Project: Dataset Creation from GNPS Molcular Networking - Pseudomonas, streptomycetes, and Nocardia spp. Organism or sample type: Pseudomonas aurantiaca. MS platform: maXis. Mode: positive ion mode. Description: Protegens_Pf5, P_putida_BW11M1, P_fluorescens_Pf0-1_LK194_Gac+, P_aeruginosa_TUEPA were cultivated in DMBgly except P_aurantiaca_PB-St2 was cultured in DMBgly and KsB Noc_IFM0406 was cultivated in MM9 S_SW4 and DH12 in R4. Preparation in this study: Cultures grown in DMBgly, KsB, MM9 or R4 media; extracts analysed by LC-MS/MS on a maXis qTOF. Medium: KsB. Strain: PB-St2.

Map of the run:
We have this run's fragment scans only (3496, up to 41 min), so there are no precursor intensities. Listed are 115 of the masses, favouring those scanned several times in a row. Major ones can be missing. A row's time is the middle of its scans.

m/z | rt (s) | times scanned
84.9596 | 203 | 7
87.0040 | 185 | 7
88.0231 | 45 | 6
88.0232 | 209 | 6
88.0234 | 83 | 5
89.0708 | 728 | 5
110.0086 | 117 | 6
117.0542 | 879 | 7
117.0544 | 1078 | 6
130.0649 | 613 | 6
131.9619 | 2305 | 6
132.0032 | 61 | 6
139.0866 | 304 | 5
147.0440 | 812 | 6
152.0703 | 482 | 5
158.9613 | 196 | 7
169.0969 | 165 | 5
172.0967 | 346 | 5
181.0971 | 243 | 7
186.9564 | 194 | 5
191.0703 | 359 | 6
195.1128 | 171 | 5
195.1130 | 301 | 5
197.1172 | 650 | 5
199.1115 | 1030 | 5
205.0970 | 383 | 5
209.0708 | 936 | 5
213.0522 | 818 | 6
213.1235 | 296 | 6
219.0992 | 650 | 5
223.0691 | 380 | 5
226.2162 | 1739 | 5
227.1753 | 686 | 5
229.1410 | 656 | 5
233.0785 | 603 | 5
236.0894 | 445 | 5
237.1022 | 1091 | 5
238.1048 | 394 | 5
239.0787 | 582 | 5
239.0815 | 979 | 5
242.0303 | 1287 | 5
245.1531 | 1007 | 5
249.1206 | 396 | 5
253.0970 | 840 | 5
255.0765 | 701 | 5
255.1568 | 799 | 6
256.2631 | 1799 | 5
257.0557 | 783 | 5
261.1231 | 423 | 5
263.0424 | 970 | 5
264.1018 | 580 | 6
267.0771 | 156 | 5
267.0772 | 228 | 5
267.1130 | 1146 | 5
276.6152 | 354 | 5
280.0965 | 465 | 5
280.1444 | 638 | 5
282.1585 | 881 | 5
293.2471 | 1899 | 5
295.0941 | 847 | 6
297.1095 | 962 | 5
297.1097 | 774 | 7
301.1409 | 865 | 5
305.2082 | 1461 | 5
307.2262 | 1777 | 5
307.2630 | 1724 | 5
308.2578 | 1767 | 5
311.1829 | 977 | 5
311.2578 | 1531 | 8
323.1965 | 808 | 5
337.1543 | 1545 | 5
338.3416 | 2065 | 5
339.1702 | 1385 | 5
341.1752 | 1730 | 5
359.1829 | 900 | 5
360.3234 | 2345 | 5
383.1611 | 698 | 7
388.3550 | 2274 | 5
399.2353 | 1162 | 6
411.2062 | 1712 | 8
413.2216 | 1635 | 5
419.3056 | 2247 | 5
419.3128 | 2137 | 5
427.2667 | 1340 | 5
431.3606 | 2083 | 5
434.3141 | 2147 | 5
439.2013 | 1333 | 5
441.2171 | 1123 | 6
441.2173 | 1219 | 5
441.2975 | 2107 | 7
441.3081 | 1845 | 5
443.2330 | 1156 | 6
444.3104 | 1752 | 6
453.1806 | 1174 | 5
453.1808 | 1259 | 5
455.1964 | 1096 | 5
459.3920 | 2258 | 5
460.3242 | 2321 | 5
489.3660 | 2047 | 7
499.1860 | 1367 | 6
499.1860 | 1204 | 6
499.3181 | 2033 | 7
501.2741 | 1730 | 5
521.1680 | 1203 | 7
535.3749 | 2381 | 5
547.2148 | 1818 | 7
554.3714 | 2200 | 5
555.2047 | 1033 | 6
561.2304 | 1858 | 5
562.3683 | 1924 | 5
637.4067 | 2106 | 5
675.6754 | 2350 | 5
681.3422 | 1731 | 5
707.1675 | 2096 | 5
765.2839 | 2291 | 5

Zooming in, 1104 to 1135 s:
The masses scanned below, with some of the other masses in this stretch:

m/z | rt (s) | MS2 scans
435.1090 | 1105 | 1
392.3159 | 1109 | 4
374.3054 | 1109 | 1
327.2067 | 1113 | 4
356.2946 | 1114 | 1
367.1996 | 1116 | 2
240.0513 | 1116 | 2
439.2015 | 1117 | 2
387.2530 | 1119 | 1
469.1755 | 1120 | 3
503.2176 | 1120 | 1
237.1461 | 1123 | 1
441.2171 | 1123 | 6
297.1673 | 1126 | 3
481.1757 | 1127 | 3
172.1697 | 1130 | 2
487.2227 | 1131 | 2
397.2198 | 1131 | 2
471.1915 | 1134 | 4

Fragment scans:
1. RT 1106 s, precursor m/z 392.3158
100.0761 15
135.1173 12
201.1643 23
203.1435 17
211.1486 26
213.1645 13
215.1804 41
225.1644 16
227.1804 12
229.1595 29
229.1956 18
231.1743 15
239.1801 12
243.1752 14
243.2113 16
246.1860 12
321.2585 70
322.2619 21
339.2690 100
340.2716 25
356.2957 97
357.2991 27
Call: The ion is C24H42NO3+. Class: Steroids and steroid derivatives.
Assigned peaks:
356.2957 C24H38NO+ (loss of 2 H2O)
339.2690 C24H35O+ (loss of 2 H2O + NH3)
321.2585 C24H33+
246.1860 C16H24NO+
243.2113 C18H27+
231.1743 C16H23O+
229.1956 C17H25+
215.1804 C16H23+
213.1645 C16H21+
211.1486 C16H19+
203.1435 C14H19O+
201.1643 C15H21+
135.1173 C10H15+
100.0761 C5H10NO+

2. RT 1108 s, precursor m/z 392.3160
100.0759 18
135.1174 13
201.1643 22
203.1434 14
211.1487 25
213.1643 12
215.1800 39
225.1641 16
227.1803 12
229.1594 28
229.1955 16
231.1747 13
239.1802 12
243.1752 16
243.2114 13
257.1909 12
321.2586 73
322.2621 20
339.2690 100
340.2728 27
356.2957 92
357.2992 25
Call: The ion is C24H42NO3+. Class: Steroids and steroid derivatives.
Assigned peaks:
356.2957 C24H38NO+ (loss of 2 H2O)
339.2690 C24H35O+ (loss of 2 H2O + NH3)
321.2586 C24H33+
243.2114 C18H27+
231.1747 C16H23O+
229.1955 C17H25+
215.1800 C16H23+
213.1643 C16H21+
211.1487 C16H19+
203.1434 C14H19O+
201.1643 C15H21+
135.1174 C10H15+
100.0759 C5H10NO+

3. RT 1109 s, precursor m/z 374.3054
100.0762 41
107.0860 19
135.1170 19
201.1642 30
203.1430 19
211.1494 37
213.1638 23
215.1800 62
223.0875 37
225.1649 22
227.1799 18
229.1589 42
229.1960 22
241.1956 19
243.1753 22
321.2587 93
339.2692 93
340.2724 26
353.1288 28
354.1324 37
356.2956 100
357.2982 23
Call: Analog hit: glycodeoxycholic acid | CC(CCC(=O)NCC(=O)O)C1CCC2C3CCC4CC(O)CCC4(C)C3CC(O)C12C | [M+H-H2O]+ | delta -58.0055 | -C2H2O2. That gives C24H40NO2+. The link is tentative.
Assigned peaks:
356.2956 C24H38NO+ (loss of H2O)
339.2692 C24H35O+ (loss of H2O + NH3)
321.2587 C24H33+ (loss of 2 H2O + NH3)
243.1753 C17H23O+
241.1956 C18H25+
229.1960 C17H25+
229.1589 C16H21O+
227.1799 C17H23+
215.1800 C16H23+
213.1638 C16H21+
203.1430 C14H19O+
201.1642 C15H21+
135.1170 C10H15+
107.0860 C8H11+
100.0762 C5H10NO+

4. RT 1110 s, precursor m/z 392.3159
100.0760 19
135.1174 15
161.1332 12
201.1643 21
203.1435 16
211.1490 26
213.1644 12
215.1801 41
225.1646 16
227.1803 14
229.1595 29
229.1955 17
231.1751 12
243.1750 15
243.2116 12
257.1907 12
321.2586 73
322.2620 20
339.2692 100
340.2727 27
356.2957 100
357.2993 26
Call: The ion is C24H42NO3+. Class: Steroids and steroid derivatives.
Assigned peaks:
356.2957 C24H38NO+ (loss of 2 H2O)
339.2692 C24H35O+ (loss of 2 H2O + NH3)
321.2586 C24H33+
243.2116 C18H27+
231.1751 C16H23O+
229.1955 C17H25+
215.1801 C16H23+
213.1644 C16H21+
211.1490 C16H19+
203.1435 C14H19O+
201.1643 C15H21+
161.1332 C12H17+
135.1174 C10H15+
100.0760 C5H10NO+

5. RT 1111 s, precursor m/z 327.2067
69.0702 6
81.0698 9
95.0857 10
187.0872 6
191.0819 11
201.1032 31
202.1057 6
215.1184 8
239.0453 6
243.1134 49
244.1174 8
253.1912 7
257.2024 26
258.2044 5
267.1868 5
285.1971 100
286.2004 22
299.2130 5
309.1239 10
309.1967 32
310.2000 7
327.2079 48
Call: Likely formula C20H26N2O2 ([M+H]+, ion C20H27N2O2+).
Assigned peaks:
327.2079 C20H27N2O2+ precursor
309.1967 C20H25N2O+ (loss of H2O)
299.2130 C19H27N2O+ (loss of CO)
285.1971 C18H25N2O+ (loss of C2H2O)
267.1868 C18H23N2+ (loss of C2H4O2)
257.2024 C17H25N2+ (loss of C3H2O2)
243.1134 C14H15N2O2+ (loss of C6H12)
215.1184 C13H15N2O+
201.1032 C12H13N2O+
191.0819 C10H11N2O2+
187.0872 C11H11N2O+
95.0857 C7H11+
81.0698 C6H9+
69.0702 C5H9+

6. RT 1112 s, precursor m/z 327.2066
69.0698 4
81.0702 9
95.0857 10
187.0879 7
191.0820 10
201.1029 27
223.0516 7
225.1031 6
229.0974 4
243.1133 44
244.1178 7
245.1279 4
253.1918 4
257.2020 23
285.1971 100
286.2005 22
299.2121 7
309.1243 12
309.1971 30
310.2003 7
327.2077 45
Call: Likely formula C20H26N2O2 ([M+H]+, ion C20H27N2O2+).
Assigned peaks:
327.2077 C20H27N2O2+ precursor
309.1971 C20H25N2O+ (loss of H2O)
299.2121 C19H27N2O+ (loss of CO)
285.1971 C18H25N2O+ (loss of C2H2O)
257.2020 C17H25N2+ (loss of C3H2O2)
243.1133 C14H15N2O2+ (loss of C6H12)
229.0974 C13H13N2O2+ (loss of C7H14)
225.1031 C14H13N2O+
201.1029 C12H13N2O+
191.0820 C10H11N2O2+
187.0879 C11H11N2O+
95.0857 C7H11+
81.0702 C6H9+
69.0698 C5H9+

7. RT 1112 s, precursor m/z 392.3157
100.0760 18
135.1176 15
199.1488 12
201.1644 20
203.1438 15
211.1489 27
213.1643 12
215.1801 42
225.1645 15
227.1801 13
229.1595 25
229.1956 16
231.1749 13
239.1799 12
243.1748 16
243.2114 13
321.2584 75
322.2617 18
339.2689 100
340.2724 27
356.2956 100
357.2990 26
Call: The ion is C24H42NO3+. Class: Steroids and steroid derivatives.
Assigned peaks:
356.2956 C24H38NO+ (loss of 2 H2O)
339.2689 C24H35O+ (loss of 2 H2O + NH3)
321.2584 C24H33+
243.2114 C18H27+
231.1749 C16H23O+
229.1956 C17H25+
215.1801 C16H23+
213.1643 C16H21+
211.1489 C16H19+
203.1438 C14H19O+
201.1644 C15H21+
199.1488 C15H19+
135.1176 C10H15+
100.0760 C5H10NO+

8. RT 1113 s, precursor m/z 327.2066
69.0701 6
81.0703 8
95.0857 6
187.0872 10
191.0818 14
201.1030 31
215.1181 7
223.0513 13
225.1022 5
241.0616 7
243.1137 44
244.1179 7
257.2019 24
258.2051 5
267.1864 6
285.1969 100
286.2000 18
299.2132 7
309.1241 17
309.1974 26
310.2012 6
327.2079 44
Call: Likely formula C20H26N2O2 ([M+H]+, ion C20H27N2O2+).
Assigned peaks:
327.2079 C20H27N2O2+ precursor
309.1974 C20H25N2O+ (loss of H2O)
299.2132 C19H27N2O+ (loss of CO)
285.1969 C18H25N2O+ (loss of C2H2O)
267.1864 C18H23N2+ (loss of C2H4O2)
257.2019 C17H25N2+ (loss of C3H2O2)
243.1137 C14H15N2O2+ (loss of C6H12)
225.1022 C14H13N2O+
215.1181 C13H15N2O+
201.1030 C12H13N2O+
191.0818 C10H11N2O2+
187.0872 C11H11N2O+
95.0857 C7H11+
81.0703 C6H9+
69.0701 C5H9+

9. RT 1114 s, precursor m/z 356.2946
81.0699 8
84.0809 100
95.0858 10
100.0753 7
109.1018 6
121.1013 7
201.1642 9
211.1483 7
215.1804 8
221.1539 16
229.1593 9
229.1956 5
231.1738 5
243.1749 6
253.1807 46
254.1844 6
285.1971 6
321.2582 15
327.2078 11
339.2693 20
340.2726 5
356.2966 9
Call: Tentative composition C24H38NO+.
Assigned peaks:
356.2966 C24H38NO+ precursor
339.2693 C24H35O+ (loss of NH3)
321.2582 C24H33+ (loss of H2O + NH3)
243.1749 C17H23O+
229.1956 C17H25+
229.1593 C16H21O+
215.1804 C16H23+
211.1483 C16H19+
201.1642 C15H21+
121.1013 C9H13+
109.1018 C8H13+
100.0753 C5H10NO+
95.0858 C7H11+
84.0809 C5H10N+
81.0699 C6H9+

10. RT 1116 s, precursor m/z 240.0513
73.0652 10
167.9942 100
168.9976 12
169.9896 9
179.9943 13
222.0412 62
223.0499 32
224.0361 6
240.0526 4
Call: Likely formula C11H13NOS2 ([M+H]+, ion C11H14NOS2+). Class: Benzothiazoles.
Candidates for C11H13NOS2 [M+H]+, with the chance of each:
3-(1,3-benzothiazol-2-ylsulfanyl)butan-2-ol, CC(O)C(C)Sc1nc2ccccc2s1 (0.23)
1-(1,3-benzothiazol-2-ylsulfanyl)butan-2-ol, CCC(O)CSc1nc2ccccc2s1 (0.16)
4-(1,3-benzothiazol-2-ylsulfanyl)butan-2-ol, CC(O)CCSc1nc2ccccc2s1 (0.05)
other (0.56)
Assigned peaks:
240.0526 C11H14NOS2+ precursor
222.0412 C11H12NS2+ (loss of H2O)
179.9943 C8H6NS2+ (loss of C3H8O)
167.9942 C7H6NS2+ (loss of C4H8O)
73.0652 C4H9O+

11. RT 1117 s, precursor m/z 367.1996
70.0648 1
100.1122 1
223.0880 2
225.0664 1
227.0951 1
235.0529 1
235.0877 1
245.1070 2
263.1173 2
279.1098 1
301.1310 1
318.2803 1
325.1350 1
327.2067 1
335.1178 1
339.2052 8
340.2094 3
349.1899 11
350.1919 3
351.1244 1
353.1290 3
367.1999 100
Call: Likely formula C20H28N2O3 ([M+Na]+, ion C20H28N2NaO3+).
Assigned peaks:
367.1999 C20H28N2NaO3+ precursor
349.1899 C20H26N2NaO2+ (loss of H2O)
339.2052 C19H28N2NaO2+ (loss of CO)
327.2067 C20H27N2O2+ (loss of HNaO)
100.1122 C6H14N+
70.0648 C4H8N+

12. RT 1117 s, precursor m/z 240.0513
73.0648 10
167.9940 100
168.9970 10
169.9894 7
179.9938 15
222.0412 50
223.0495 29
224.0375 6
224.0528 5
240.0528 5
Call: Likely formula C11H13NOS2 ([M+H]+, ion C11H14NOS2+). Class: Benzothiazoles.
Candidates for C11H13NOS2 [M+H]+, with the chance of each:
3-(1,3-benzothiazol-2-ylsulfanyl)butan-2-ol, CC(O)C(C)Sc1nc2ccccc2s1 (0.23)
1-(1,3-benzothiazol-2-ylsulfanyl)butan-2-ol, CCC(O)CSc1nc2ccccc2s1 (0.16)
4-(1,3-benzothiazol-2-ylsulfanyl)butan-2-ol, CC(O)CCSc1nc2ccccc2s1 (0.05)
other (0.56)
Assigned peaks:
240.0528 C11H14NOS2+ precursor
223.0495 C11H13NS2+•
222.0412 C11H12NS2+ (loss of H2O)
179.9938 C8H6NS2+ (loss of C3H8O)
167.9940 C7H6NS2+ (loss of C4H8O)
73.0648 C4H9O+

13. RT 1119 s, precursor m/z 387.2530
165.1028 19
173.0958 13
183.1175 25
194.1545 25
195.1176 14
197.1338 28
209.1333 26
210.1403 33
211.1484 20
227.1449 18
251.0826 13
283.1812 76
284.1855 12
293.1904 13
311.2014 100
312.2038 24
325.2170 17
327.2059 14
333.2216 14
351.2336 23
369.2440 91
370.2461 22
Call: Likely formula C24H34O4 ([M+H]+, ion C24H35O4+).
Candidates for C24H34O4 [M+H]+, with the chance of each:
Proligestone, CCC1OC2(C(C)=O)CCC3(O1)C1CCC4=CC(=O)CCC4(C)C1CCC23C (0.47)
12alpha-hydroxy-3-oxochola-4,6-dien-24-oate, CC(CCC(=O)O)C1CCC2C3C=CC4=CC(=O)CCC4(C)C3CC(O)C12C (0.18)
3,12-Dioxo-5beta-chol-8(14)-en-24-oic Acid, CC(CCC(=O)O)C1CCC2=C3CCC4CC(=O)CCC4(C)C3CC(=O)C21C (0.06)
other (0.29)
Assigned peaks:
369.2440 C24H33O3+ (loss of H2O)
351.2336 C24H31O2+ (loss of 2 H2O)
333.2216 C24H29O+ (loss of 3 H2O)
325.2170 C22H29O2+ (loss of C2H6O2)
311.2014 C21H27O2+ (loss of C3H8O2)
293.1904 C21H25O+
211.1484 C16H19+
210.1403 C16H18+•
209.1333 C16H17+
197.1338 C15H17+
195.1176 C15H15+
183.1175 C14H15+
173.0958 C12H13O+

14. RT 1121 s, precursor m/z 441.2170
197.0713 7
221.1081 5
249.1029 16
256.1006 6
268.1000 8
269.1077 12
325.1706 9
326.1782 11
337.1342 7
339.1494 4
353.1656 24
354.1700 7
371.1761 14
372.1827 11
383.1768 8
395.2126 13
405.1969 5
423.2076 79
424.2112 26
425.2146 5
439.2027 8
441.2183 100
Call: Tentative composition C28H29N2O3+.
Assigned peaks:
441.2183 C28H29N2O3+ precursor
423.2076 C28H27N2O2+ (loss of H2O)
405.1969 C28H25N2O+ (loss of 2 H2O)
395.2126 C27H27N2O+ (loss of CH2O2)
383.1768 C25H23N2O2+ (loss of C3H6O)
372.1827 C24H24N2O2+•
371.1761 C24H23N2O2+ (loss of C4H6O)
353.1656 C24H21N2O+ (loss of C4H8O2)
339.1494 C23H19N2O+
337.1342 C23H17N2O+
326.1782 C23H22N2+•
325.1706 C23H21N2+
269.1077 C19H13N2+
268.1000 C19H12N2+•
249.1029 C16H13N2O+
221.1081 C15H13N2+
197.0713 C12H9N2O+

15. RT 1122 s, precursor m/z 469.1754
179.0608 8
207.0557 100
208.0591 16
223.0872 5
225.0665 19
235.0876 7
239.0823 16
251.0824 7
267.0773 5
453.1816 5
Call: Likely formula C28H24N2O5 ([M+H]+, ion C28H25N2O5+).
Assigned peaks:
267.0773 C15H11N2O3+
251.0824 C15H11N2O2+
239.0823 C14H11N2O2+
235.0876 C15H11N2O+
225.0665 C13H9N2O2+
223.0872 C14H11N2O+
207.0557 C13H7N2O+
179.0608 C12H7N2+

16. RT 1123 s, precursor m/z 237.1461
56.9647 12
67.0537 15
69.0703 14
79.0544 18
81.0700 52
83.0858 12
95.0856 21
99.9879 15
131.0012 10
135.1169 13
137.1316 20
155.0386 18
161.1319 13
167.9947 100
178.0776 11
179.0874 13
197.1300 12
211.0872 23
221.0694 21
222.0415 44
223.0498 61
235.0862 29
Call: Tentative composition C12H22NaO3+. The call may need more than this one scan. Some main peaks are unassigned, so the spectrum may be mixed.

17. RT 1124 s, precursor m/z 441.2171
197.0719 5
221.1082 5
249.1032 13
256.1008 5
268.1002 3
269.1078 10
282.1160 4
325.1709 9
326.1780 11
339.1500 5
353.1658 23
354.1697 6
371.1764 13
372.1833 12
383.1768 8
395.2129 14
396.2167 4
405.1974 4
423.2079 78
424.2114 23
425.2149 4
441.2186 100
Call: Tentative composition C28H29N2O3+.
Assigned peaks:
441.2186 C28H29N2O3+ precursor
423.2079 C28H27N2O2+ (loss of H2O)
405.1974 C28H25N2O+ (loss of 2 H2O)
395.2129 C27H27N2O+ (loss of CH2O2)
383.1768 C25H23N2O2+ (loss of C3H6O)
372.1833 C24H24N2O2+•
371.1764 C24H23N2O2+ (loss of C4H6O)
353.1658 C24H21N2O+ (loss of C4H8O2)
339.1500 C23H19N2O+
326.1780 C23H22N2+•
325.1709 C23H21N2+
269.1078 C19H13N2+
249.1032 C16H13N2O+
221.1082 C15H13N2+
197.0719 C12H9N2O+

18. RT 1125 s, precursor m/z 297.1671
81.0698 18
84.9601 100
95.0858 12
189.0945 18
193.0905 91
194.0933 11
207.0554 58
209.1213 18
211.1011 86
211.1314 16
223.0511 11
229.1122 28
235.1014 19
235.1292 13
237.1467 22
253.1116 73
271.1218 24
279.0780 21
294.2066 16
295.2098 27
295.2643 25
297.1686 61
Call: Tentative composition C14H26NaO5+. The call may need more than this one scan. Some main peaks are unassigned, so the spectrum may be mixed.

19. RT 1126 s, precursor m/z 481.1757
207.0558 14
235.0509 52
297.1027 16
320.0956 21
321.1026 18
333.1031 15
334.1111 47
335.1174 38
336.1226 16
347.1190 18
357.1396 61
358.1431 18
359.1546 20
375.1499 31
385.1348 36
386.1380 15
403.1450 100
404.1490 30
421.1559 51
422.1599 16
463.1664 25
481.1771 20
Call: C29H25N2O5+ fits the precursor's mass; [M+H]+ of C29H24N2O5. Structure not assigned.
Assigned peaks:
481.1771 C29H25N2O5+ precursor
463.1664 C29H23N2O4+ (loss of H2O)
421.1559 C27H21N2O3+ (loss of C2H4O2)
403.1450 C27H19N2O2+ (loss of C2H6O3)
385.1348 C27H17N2O+
375.1499 C26H19N2O+
359.1546 C26H19N2+
357.1396 C26H17N2+
347.1190 C24H15N2O+
335.1174 C23H15N2O+
334.1111 C23H14N2O+•
333.1031 C23H13N2O+
321.1026 C22H13N2O+
320.0956 C22H12N2O+•
297.1027 C20H13N2O+
207.0558 C13H7N2O+

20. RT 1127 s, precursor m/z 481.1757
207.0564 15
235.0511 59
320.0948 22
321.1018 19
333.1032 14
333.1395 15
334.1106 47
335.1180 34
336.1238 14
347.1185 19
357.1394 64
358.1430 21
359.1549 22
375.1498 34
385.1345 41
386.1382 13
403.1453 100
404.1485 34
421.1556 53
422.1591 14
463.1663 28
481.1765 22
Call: Mass differences fit H2O to 463.1663, C2H4O2 to 421.1556, C6H10O4 to 335.1180.

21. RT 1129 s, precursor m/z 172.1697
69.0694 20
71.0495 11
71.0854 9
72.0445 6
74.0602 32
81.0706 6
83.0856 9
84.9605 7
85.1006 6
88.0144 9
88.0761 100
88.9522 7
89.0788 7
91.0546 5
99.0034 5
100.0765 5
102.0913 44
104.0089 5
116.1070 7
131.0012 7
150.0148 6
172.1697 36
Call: [M+H]+ of C10H21NO, probably Decanamide, CCCCCCCCCC(N)=O. Class: Fatty Acyls.
Candidates for C10H21NO [M+H]+, with the chance of each:
Decanamide, CCCCCCCCCC(N)=O (0.70)
other (0.30)
Assigned peaks:
172.1697 C10H22NO+ precursor
116.1070 C6H14NO+ (*CCCCCC(N)=O)
102.0913 C5H12NO+ (*CCCCC(N)=O)
100.0765 C5H10NO+ (*CCCCC(N)=O)
88.0761 C4H10NO+ (*CCCC(N)=O)
85.1006 C6H13+ (*CCCCCC)
83.0856 C6H11+ (loss of C4H11NO)
81.0706 C6H9+
74.0602 C3H8NO+ (loss of C7H14)
72.0445 C3H6NO+
71.0854 C5H11+ (*CCCCC)
71.0495 C4H7O+
69.0694 C5H9+

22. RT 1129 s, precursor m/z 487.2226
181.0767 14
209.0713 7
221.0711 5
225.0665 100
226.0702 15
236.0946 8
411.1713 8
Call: Tentative composition C29H31N2O5+.
Assigned peaks:
411.1713 C26H23N2O3+ (loss of C3H8O2)
225.0665 C13H9N2O2+
221.0711 C14H9N2O+
209.0713 C13H9N2O+
181.0767 C12H9N2+

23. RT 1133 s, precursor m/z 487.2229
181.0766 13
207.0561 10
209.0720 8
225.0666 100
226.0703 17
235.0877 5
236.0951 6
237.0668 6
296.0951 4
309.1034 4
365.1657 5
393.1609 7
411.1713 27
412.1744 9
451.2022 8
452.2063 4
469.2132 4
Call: Tentative composition C29H31N2O5+.
Assigned peaks:
469.2132 C29H29N2O4+ (loss of H2O)
451.2022 C29H27N2O3+ (loss of 2 H2O)
411.1713 C26H23N2O3+ (loss of C3H8O2)
393.1609 C26H21N2O2+
365.1657 C25H21N2O+
309.1034 C21H13N2O+
237.0668 C14H9N2O2+
235.0877 C15H11N2O+
225.0666 C13H9N2O2+
209.0720 C13H9N2O+
207.0561 C13H7N2O+
181.0766 C12H9N2+

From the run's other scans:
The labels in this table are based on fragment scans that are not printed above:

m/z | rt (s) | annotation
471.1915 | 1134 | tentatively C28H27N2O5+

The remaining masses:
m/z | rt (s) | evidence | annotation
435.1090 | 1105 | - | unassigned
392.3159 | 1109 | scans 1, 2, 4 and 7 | C24H42NO3+
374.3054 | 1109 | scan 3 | C24H40NO2+
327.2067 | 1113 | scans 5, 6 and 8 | probably C20H26N2O2 [M+H]+
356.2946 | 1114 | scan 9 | tentatively C24H38NO+
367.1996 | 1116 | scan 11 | probably C20H28N2O3 [M+Na]+
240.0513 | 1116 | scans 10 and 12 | probably C11H13NOS2 [M+H]+
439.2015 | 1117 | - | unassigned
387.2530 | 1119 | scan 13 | probably C24H34O4 [M+H]+
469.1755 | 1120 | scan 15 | probably C28H24N2O5 [M+H]+
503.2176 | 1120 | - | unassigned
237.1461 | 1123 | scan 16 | tentatively C12H22NaO3+ (the spectrum may be mixed)
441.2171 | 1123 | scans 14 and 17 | tentatively C28H29N2O3+
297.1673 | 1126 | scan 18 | tentatively C14H26NaO5+ (the spectrum may be mixed)
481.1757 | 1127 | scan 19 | probably C29H24N2O5 [M+H]+
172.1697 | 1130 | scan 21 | likely Decanamide, C10H21NO [M+H]+
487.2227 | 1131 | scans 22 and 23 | tentatively C29H31N2O5+
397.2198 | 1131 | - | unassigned